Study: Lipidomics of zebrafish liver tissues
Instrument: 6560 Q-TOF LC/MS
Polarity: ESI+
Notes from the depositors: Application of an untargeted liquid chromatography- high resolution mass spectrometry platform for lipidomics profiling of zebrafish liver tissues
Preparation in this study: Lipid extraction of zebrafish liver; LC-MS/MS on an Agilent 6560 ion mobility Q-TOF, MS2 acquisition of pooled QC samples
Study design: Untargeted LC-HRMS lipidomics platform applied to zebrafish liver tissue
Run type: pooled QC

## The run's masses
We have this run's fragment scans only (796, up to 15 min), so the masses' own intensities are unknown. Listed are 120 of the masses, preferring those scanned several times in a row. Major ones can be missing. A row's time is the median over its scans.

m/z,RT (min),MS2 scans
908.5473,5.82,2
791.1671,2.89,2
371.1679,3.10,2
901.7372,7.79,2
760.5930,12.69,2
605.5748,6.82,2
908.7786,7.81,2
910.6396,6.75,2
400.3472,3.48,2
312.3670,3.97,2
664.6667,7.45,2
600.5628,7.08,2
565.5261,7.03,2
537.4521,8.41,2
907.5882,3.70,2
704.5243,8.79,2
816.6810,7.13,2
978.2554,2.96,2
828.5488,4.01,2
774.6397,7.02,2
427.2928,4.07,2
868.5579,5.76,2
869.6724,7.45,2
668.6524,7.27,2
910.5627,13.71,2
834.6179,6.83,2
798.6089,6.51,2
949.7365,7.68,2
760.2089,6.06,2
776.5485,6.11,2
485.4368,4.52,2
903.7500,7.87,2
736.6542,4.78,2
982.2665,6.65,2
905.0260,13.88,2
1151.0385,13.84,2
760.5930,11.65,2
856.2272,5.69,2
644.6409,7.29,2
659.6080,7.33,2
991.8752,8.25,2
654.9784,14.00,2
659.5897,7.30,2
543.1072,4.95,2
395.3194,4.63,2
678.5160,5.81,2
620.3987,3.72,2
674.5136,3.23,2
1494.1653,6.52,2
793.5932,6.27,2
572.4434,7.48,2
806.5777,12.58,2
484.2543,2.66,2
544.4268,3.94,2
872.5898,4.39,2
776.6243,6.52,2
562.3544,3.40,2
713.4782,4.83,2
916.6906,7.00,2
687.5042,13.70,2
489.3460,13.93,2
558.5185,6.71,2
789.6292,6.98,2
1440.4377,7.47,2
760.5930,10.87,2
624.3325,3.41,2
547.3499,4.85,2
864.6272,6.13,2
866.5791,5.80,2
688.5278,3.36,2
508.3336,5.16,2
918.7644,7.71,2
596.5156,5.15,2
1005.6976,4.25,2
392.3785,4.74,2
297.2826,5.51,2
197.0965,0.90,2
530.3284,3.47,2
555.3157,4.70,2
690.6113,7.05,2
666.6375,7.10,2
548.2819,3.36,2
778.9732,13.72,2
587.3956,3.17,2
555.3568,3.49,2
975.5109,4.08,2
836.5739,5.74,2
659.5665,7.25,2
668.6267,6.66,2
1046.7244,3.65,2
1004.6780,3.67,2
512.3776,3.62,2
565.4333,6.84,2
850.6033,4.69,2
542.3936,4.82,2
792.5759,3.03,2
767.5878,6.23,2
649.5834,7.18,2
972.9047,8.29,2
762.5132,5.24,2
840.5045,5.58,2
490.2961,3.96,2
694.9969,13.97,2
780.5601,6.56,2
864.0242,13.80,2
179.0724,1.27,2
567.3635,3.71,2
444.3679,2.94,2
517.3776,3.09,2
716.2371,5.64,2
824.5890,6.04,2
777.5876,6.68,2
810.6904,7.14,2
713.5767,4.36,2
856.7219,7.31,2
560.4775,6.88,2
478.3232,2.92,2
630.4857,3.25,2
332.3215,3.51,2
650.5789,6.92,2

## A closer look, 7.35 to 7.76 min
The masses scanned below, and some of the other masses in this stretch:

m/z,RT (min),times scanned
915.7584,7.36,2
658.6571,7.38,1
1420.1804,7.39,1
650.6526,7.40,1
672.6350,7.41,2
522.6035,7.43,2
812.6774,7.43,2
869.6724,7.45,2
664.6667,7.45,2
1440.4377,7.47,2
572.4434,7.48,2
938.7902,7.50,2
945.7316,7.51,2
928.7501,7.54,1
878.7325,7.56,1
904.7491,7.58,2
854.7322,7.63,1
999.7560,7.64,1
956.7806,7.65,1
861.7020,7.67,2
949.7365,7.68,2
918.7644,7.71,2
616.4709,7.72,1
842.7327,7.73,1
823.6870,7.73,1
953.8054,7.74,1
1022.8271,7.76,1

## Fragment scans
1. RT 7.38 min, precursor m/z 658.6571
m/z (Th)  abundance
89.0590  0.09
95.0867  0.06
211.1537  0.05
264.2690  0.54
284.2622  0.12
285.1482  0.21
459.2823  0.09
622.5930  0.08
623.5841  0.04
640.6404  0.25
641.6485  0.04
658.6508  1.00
ceramide; Cer 18:1;O2/26:1; C44H85NO3; [M+H-H2O]+.
Peak formulas, by exact mass:
m/z 264.2690 C18H34N+
m/z 640.6404 C44H82NO+
m/z 658.6508 precursor

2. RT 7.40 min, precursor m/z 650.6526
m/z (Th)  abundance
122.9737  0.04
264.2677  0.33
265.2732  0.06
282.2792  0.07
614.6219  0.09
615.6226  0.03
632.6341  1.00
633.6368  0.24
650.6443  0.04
Level 3: Cer 18:1;O2/24:0 | C42H83NO3 | [M+H]+.
Peak formulas, by exact mass:
m/z 264.2677 C18H34N+
m/z 282.2792 C18H36NO+
m/z 614.6219 C42H80NO+
m/z 632.6341 C42H82NO2+
m/z 650.6443 precursor

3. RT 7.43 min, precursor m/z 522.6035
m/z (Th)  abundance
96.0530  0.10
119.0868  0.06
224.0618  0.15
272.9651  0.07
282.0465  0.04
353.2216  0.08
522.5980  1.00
Ion formula probably C36H76N+. This scan alone may not settle the call.

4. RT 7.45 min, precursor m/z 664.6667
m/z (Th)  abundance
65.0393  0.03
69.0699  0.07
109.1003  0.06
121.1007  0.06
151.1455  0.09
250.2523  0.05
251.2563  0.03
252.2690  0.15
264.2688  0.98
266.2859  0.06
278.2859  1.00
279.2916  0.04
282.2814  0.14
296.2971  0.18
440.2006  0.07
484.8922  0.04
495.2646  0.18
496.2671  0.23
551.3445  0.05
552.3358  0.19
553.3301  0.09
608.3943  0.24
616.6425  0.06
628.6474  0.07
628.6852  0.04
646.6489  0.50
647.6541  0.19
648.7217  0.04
Fragments are those of a ceramide. Mass fits Cer 43:1;O2, C43H85NO3, as [M+H]+.
Peak formulas, by exact mass:
m/z 69.0699 C5H9+
m/z 109.1003 C8H13+
m/z 121.1007 C9H13+
m/z 250.2523 C17H32N+
m/z 252.2690 C17H34N+
m/z 264.2688 C18H34N+
m/z 616.6425 C42H82NO+
m/z 646.6489 C43H84NO2+

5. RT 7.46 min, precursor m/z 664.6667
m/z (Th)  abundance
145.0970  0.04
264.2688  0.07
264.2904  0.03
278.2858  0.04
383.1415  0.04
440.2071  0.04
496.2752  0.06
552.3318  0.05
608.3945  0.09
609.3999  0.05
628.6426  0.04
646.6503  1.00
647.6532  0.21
Tentatively the lipid Cer 43:1;O2 (C43H85NO3, [M+H]+).
Peak formulas, by exact mass:
m/z 264.2688 C18H34N+
m/z 278.2858 C19H36N+
m/z 628.6426 C43H82NO+
m/z 646.6503 C43H84NO2+

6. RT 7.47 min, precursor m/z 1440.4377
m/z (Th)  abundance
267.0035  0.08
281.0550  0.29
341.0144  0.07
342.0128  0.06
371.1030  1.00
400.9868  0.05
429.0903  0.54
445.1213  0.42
Reads as siloxane background ion. This scan alone may not settle the call.

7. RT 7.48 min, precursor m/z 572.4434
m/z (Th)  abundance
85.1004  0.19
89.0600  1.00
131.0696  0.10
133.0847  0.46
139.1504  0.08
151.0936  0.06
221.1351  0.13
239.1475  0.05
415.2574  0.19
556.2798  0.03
Likely formula C28H58O10 ([M+NH4]+, ion C28H62NO10+). This scan alone may not settle the call.
Possible structures for C28H58O10 [M+NH4]+ (probability):
0.31 CCCCCCCCCCOCCOCCOCCOCCOCCOCCOCCOCCOCCO
0.69 none of these
Peak formulas, by exact mass:
m/z 85.1004 C6H13+
m/z 89.0600 C4H9O2+
m/z 131.0696 C6H11O3+
m/z 239.1475 C10H23O6+

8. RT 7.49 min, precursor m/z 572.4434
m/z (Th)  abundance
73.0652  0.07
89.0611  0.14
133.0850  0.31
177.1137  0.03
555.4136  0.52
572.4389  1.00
Composition C28H62NO10+; not identified further. This scan alone may not settle the call.

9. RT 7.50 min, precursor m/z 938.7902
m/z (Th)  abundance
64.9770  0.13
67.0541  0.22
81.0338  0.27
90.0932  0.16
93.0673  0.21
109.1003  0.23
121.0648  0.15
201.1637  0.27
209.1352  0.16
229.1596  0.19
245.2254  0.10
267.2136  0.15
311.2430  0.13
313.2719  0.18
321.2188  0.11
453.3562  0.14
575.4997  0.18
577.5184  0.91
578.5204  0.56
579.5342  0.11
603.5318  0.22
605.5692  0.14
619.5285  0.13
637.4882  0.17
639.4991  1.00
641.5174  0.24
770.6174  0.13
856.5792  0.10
Ion formula probably C57H105NNaO7+. This ion alone may not settle the call.
Peak formulas, by exact mass:
m/z 67.0541 C5H7+
m/z 81.0338 C5H5O+
m/z 109.1003 C8H13+
m/z 121.0648 C8H9O+
m/z 201.1637 C15H21+
m/z 229.1596 C16H21O+
m/z 245.2254 C18H29+
m/z 313.2719 C19H37O3+
m/z 639.4991 C39H68NaO5+
m/z 641.5174 C41H69O5+

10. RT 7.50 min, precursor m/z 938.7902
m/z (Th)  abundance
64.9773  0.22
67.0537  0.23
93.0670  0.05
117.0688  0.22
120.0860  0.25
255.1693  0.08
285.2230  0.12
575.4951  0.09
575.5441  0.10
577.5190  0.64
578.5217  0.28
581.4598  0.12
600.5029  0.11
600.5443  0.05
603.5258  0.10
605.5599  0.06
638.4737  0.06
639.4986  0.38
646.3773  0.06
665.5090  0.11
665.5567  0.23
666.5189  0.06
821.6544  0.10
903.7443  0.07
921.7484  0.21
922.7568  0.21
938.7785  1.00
Ion formula probably C57H105NNaO7+. This ion alone may not settle the call.
Peak formulas, by exact mass:
m/z 67.0537 C5H7+
m/z 117.0688 C9H9+
m/z 605.5599 C41H74NaO+
m/z 638.4737 C38H65NNaO5+
m/z 639.4986 C39H68NaO5+
m/z 665.5090 C41H70NaO5+
m/z 921.7484 C57H102NaO7+
m/z 922.7568 C57H103NaO7+•
m/z 938.7785 precursor

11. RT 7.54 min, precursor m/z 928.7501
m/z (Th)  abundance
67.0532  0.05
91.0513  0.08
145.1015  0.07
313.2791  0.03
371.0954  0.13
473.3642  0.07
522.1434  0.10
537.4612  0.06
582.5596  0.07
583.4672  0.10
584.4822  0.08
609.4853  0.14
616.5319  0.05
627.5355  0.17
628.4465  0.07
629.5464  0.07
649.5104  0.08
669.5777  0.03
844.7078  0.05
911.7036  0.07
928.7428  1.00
Ion formula probably C60H98NO6+. Class: Glycerolipids.
Peak formulas, by exact mass:
m/z 67.0532 C5H7+
m/z 145.1015 C11H13+
m/z 582.5596 C40H72NO+
m/z 584.4822 C41H62NO+
m/z 609.4853 C40H65O4+
m/z 616.5319 C39H70NO4+
m/z 627.5355 C41H71O4+
m/z 628.4465 C42H60O4+•
m/z 629.5464 C41H73O4+
m/z 669.5777 C44H77O4+
m/z 928.7428 precursor

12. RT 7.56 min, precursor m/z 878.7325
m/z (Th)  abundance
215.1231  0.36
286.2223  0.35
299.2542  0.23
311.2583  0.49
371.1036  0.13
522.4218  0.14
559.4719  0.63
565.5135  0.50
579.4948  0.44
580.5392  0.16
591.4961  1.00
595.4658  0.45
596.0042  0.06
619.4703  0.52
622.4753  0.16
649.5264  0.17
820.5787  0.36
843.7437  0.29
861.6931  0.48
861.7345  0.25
Likely formula C56H92O6 ([M+NH4]+, ion C56H96NO6+). Class: Glycerolipids.
Peak formulas, by exact mass:
m/z 311.2583 C19H35O3+
m/z 559.4719 C36H63O4+
m/z 579.4948 C36H67O5+
m/z 591.4961 C37H67O5+
m/z 619.4703 C41H63O4+
m/z 649.5264 C39H71NO6+•
m/z 861.6931 C56H93O6+

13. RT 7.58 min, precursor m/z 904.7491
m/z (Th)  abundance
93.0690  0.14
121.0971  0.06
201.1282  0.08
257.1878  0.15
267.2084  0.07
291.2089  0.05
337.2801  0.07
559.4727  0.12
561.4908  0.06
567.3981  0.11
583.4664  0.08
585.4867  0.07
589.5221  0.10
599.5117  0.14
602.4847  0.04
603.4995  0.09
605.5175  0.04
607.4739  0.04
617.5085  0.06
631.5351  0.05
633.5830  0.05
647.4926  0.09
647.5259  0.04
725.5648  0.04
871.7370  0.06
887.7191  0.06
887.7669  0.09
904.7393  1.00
Ion formula probably C58H98NO6+. Class: Glycerolipids.
Peak formulas, by exact mass:
m/z 93.0690 C7H9+
m/z 201.1282 C14H17O+
m/z 291.2089 C22H27+
m/z 559.4727 C36H63O4+
m/z 585.4867 C38H65O4+
m/z 603.4995 C38H67O5+
m/z 605.5175 C41H67NO2+•
m/z 607.4739 C40H63O4+
m/z 631.5351 C43H69NO2+•
m/z 633.5830 C41H77O4+
m/z 647.4926 C42H65NO4+•
m/z 647.5259 C40H71O6+
m/z 904.7393 precursor

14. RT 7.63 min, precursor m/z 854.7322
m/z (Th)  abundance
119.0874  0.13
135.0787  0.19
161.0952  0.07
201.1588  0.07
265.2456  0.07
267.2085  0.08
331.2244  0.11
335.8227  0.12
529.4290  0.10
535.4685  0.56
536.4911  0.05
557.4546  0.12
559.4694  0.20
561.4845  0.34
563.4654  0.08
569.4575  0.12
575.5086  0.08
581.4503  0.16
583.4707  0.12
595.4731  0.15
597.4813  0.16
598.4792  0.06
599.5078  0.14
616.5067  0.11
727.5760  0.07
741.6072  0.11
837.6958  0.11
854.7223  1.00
Composition C54H96NO6+; not identified further. Class: Glycerolipids.
Peak formulas, by exact mass:
m/z 161.0952 C11H13O+
m/z 331.2244 C21H31O3+
m/z 535.4685 C34H63O4+
m/z 557.4546 C36H61O4+
m/z 559.4694 C36H63O4+
m/z 561.4845 C36H65O4+
m/z 563.4654 C35H63O5+
m/z 569.4575 C37H61O4+
m/z 583.4707 C38H63O4+
m/z 595.4731 C39H63O4+
m/z 598.4792 C38H64NO4+
m/z 616.5067 C39H68O5+•
m/z 727.5760 C45H77NO6+•
m/z 837.6958 C54H93O6+
m/z 854.7223 precursor

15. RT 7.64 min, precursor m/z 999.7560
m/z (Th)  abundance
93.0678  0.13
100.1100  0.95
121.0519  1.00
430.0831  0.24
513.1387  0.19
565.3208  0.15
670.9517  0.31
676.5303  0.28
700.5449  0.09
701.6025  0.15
Ion formula probably C65H100NaO6+. This ion alone may not settle the call.

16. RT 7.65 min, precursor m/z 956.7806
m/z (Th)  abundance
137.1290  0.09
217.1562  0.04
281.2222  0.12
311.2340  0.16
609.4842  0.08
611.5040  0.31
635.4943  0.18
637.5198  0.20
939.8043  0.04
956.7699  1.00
Composition C62H102NO6+; not identified further. Class: Glycerolipids.
Peak formulas, by exact mass:
m/z 609.4842 C40H65O4+
m/z 611.5040 C40H67O4+
m/z 635.4943 C41H65NO4+•
m/z 637.5198 C42H69O4+
m/z 956.7699 precursor

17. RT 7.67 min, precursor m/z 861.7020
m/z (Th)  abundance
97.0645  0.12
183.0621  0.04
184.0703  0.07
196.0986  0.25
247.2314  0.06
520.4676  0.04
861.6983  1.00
Ion formula probably C54H94NaO6+. This ion alone may not settle the call.

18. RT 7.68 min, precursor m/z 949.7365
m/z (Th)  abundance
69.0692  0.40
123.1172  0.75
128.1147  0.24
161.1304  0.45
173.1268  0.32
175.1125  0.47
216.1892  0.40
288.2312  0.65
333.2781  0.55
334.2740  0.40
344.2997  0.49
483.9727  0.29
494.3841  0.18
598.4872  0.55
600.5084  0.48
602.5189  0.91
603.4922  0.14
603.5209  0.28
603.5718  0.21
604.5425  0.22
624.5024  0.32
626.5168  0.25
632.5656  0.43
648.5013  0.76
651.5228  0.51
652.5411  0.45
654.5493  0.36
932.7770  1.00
Low-mass fragments fit 123.1172 C9H15+, 69.0692 C5H9+. Formula: undetermined. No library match.

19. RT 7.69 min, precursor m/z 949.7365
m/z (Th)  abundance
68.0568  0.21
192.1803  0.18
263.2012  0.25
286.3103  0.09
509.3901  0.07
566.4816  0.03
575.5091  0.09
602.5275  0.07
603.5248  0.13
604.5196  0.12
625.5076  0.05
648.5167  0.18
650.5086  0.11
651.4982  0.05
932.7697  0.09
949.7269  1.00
Ion formula probably C61H98NaO6+. This ion alone may not settle the call.

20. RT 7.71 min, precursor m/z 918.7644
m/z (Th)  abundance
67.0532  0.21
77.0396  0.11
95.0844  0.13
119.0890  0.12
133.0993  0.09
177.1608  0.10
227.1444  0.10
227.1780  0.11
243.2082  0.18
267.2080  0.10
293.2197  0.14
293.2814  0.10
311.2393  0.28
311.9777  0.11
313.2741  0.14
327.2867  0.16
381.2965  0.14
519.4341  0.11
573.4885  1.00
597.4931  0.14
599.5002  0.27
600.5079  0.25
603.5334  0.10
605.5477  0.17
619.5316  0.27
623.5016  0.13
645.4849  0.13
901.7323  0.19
Composition C59H100NO6+; not identified further.
Peak formulas, by exact mass:
m/z 67.0532 C5H7+
m/z 95.0844 C7H11+
m/z 227.1780 C17H23+
m/z 313.2741 C19H37O3+
m/z 573.4885 C37H65O4+
m/z 599.5002 C39H67O4+
m/z 600.5079 C39H68O4+•
m/z 603.5334 C39H71O4+
m/z 605.5477 C39H73O4+
m/z 623.5016 C41H67O4+
m/z 645.4849 C43H65O4+
m/z 901.7323 C59H97O6+

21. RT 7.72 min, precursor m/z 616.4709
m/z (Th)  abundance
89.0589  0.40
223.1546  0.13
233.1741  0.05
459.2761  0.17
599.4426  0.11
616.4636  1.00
Low-mass fragments fit 89.0589 C4H9O2+. Possible markers: 89.0589 (polyethylene glycol unit). Formula candidates: C34H67NO6P+, score 0.35. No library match.

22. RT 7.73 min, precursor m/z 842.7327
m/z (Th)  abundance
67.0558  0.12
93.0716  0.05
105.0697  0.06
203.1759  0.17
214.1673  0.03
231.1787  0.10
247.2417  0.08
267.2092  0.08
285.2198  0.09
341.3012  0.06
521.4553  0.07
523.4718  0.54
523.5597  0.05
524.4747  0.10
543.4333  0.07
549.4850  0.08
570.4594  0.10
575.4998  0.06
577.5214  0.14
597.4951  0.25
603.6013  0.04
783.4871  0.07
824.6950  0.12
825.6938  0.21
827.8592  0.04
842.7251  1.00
Ion formula probably C53H96NO6+. Class: Glycerolipids.
Peak formulas, by exact mass:
m/z 105.0697 C8H9+
m/z 247.2417 C18H31+
m/z 267.2092 C20H27+
m/z 285.2198 C20H29O+
m/z 521.4553 C33H61O4+
m/z 523.4718 C33H63O4+
m/z 549.4850 C35H65O4+
m/z 575.4998 C37H67O4+
m/z 825.6938 C53H93O6+
m/z 842.7251 precursor

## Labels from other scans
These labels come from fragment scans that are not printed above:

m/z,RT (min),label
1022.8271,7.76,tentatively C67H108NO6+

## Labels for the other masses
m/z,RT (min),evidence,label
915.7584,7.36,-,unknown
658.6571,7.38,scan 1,"Cer 18:1;O2/26:1, C44H85NO3 [M+H-H2O]+"
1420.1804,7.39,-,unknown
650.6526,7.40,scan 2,"Cer 18:1;O2/24:0, C42H83NO3 [M+H]+"
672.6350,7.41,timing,probably [M+Na]+ of the molecule that gives 650.6526 (Cer 18:1;O2/24:0)
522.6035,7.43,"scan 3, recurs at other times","tentatively C36H76N+ (perhaps background, or a peak's tail)"
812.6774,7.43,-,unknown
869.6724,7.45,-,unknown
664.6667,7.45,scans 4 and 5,"Cer 43:1;O2, C43H85NO3 [M+H]+"
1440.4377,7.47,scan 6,probably a siloxane background ion
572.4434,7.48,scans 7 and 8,probably C28H58O10 [M+NH4]+
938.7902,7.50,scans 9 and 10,tentatively C57H105NNaO7+
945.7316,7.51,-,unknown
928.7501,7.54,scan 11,tentatively C60H98NO6+
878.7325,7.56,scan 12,probably C56H92O6 [M+NH4]+
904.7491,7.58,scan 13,tentatively C58H98NO6+
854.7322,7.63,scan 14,C54H96NO6+
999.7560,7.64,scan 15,tentatively C65H100NaO6+
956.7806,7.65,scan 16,C62H102NO6+
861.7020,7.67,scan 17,tentatively C54H94NaO6+
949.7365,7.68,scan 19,tentatively C61H98NaO6+
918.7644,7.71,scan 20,C59H100NO6+
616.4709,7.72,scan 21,unknown
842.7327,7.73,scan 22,tentatively C53H96NO6+
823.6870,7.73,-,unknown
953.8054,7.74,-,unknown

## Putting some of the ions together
- At 7.40 min, 2 masses probably come from one molecule, Cer 18:1;O2/24:0 (C42H83NO3): 650.6526 [M+H]+ and 672.6350 [M+Na]+.